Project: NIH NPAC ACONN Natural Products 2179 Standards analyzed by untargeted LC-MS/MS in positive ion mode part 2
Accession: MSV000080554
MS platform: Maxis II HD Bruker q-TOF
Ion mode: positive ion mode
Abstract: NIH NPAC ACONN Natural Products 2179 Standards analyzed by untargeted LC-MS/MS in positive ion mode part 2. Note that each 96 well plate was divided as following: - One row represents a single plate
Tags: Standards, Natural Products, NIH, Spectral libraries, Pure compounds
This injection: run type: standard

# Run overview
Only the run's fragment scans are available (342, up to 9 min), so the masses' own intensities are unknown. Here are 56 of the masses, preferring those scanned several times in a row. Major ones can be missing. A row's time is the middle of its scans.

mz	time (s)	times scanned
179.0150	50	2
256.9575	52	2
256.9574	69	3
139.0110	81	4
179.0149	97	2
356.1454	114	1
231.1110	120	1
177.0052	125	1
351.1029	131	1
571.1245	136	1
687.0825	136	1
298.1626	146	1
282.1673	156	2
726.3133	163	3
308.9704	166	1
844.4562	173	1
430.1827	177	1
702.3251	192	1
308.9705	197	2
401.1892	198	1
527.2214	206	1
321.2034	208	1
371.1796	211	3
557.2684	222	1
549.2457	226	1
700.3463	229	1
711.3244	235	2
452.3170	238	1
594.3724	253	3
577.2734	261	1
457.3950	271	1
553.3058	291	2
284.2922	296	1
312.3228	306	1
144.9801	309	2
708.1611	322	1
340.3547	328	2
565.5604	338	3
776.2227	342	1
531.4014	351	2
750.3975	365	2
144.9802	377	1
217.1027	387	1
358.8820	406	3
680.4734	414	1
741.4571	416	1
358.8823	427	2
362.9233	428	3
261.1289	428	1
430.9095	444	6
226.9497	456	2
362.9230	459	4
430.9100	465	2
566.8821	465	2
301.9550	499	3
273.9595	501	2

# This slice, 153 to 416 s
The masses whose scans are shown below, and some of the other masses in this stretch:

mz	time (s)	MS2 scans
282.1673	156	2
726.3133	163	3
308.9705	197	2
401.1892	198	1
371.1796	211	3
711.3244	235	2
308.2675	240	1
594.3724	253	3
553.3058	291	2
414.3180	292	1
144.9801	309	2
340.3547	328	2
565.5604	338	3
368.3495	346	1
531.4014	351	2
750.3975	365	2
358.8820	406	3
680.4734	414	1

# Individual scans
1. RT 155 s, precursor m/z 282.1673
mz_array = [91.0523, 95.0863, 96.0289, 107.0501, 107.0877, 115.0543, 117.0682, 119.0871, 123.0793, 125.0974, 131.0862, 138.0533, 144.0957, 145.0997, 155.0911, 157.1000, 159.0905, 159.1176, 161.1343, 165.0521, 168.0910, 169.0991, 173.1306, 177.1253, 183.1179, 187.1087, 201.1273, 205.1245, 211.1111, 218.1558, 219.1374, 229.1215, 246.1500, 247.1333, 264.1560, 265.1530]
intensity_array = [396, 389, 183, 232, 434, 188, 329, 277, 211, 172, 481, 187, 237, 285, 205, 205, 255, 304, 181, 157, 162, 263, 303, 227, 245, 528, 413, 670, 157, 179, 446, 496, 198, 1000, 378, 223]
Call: The ion is C15H24NO4+.
Structure candidates for C15H23NO4 [M+H]+, most likely first:
- Cycloheximide, CC1CC(C)C(=O)C(C(O)CC2CC(=O)NC(=O)C2)C1 (12%)
- CC1CC(C)C(=O)C(C2CC(CC(N)=O)CC(=O)O2)C1 (3%)
- something else (85%)

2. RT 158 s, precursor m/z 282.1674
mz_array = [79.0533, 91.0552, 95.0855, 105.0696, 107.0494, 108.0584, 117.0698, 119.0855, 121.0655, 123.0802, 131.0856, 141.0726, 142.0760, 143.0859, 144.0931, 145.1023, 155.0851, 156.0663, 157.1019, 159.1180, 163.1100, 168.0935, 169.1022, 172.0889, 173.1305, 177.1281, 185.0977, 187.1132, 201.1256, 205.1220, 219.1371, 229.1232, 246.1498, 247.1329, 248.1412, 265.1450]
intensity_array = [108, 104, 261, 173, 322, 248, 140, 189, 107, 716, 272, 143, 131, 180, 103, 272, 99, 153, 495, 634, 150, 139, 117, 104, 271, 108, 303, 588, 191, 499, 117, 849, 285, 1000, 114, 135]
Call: The ion is C15H24NO4+.
Structure candidates for C15H23NO4 [M+H]+, most likely first:
- Cycloheximide, CC1CC(C)C(=O)C(C(O)CC2CC(=O)NC(=O)C2)C1 (42%)
- CC1CC(=CCC(CC(N)=O)CC(=O)O)C(=O)C(C)C1 (26%)
- CC1CC(C)C(=O)C(C2CC(CC(N)=O)CC(=O)O2)C1 (10%)
- CC1CC(C)C(C(O)CC2CC(=O)NC(=O)C2)CC1=O (7%)
- CC1CC(C)C(=O)C(C(C)(O)C2CC(=O)NC(=O)C2)C1 (4%)
- something else (11%)

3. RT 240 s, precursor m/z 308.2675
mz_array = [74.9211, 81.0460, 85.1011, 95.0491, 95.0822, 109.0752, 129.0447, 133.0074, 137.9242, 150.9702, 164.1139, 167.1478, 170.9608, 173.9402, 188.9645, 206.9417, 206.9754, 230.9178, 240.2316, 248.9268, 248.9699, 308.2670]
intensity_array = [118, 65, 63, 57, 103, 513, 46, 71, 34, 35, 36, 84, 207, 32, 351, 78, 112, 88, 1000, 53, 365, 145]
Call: Likely formula C18H33N3O ([M+H]+, ion C18H34N3O+).
Structure candidates for C18H33N3O [M+H]+, most likely first:
- N-(3-imidazol-1-ylpropyl)dodecanamide, CCCCCCCCCCCC(=O)NCCCn1ccnc1 (14%)
- CCCCCCCCCCCC(=O)NCCCn1cccn1 (in silico) (12%)
- something else (74%)

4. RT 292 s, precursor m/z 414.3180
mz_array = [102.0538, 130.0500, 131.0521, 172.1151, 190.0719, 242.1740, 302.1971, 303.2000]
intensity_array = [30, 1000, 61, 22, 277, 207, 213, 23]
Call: Likely formula C23H43NO5 ([M+H]+, ion C23H44NO5+).

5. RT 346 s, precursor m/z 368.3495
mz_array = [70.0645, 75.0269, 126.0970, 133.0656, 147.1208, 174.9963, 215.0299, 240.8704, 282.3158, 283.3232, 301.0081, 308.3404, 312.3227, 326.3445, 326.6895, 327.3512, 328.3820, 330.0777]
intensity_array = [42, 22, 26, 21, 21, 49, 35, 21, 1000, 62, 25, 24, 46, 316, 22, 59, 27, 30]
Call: The ion is C23H46NO2+.

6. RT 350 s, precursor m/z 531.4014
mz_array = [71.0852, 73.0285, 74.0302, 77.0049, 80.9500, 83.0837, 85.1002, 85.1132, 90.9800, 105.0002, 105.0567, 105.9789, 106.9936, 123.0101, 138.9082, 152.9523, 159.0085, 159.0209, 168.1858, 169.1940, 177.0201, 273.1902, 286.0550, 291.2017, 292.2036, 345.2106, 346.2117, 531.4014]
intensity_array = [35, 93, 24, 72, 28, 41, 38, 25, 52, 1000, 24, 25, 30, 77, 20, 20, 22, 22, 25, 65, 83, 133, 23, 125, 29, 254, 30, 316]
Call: Likely formula C30H58O5S ([M+H]+, ion C30H59O5S+). Likely class: Carboxylic acids and derivatives.
Structure candidates for C30H58O5S [M+H]+, most likely first:
- Didodecyl 3,3'-sulphinylbispropionate, CCCCCCCCCCCCOC(=O)CC[S+]([O-])CCC(=O)OCCCCCCCCCCCC (44%)
- CCCCCCCCCCCCOC(=O)CCSCCC(=O)OCCCCCCC(O)CCCCC (4%)
- CCCCCCCCCCCCOC(=O)CCSCC(O)C(=O)OCCCCCCCCCCCC (3%)
- CCCCCCCCCCCCOC(=O)CCSCCC(=O)OCCCCCCCCCCCCO (in silico) (3%)
- something else (46%)

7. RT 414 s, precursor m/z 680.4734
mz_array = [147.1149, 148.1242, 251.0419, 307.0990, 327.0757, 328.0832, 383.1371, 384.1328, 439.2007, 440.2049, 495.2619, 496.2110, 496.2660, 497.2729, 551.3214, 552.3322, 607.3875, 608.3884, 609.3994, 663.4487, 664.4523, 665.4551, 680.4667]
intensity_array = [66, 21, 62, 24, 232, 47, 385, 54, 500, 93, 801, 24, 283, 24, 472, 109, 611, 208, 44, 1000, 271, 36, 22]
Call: The ion is C42H67NO4P+.

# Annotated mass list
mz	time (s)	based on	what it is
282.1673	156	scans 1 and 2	C15H24NO4+
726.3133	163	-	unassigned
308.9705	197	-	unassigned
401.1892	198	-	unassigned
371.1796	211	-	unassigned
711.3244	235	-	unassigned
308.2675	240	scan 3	probably C18H33N3O [M+H]+
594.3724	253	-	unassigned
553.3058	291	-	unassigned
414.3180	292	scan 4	probably C23H43NO5 [M+H]+
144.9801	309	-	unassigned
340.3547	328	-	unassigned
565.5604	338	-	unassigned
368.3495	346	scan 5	C23H46NO2+
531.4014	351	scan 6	probably C30H58O5S [M+H]+
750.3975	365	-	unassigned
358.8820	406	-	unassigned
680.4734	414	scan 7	C42H67NO4P+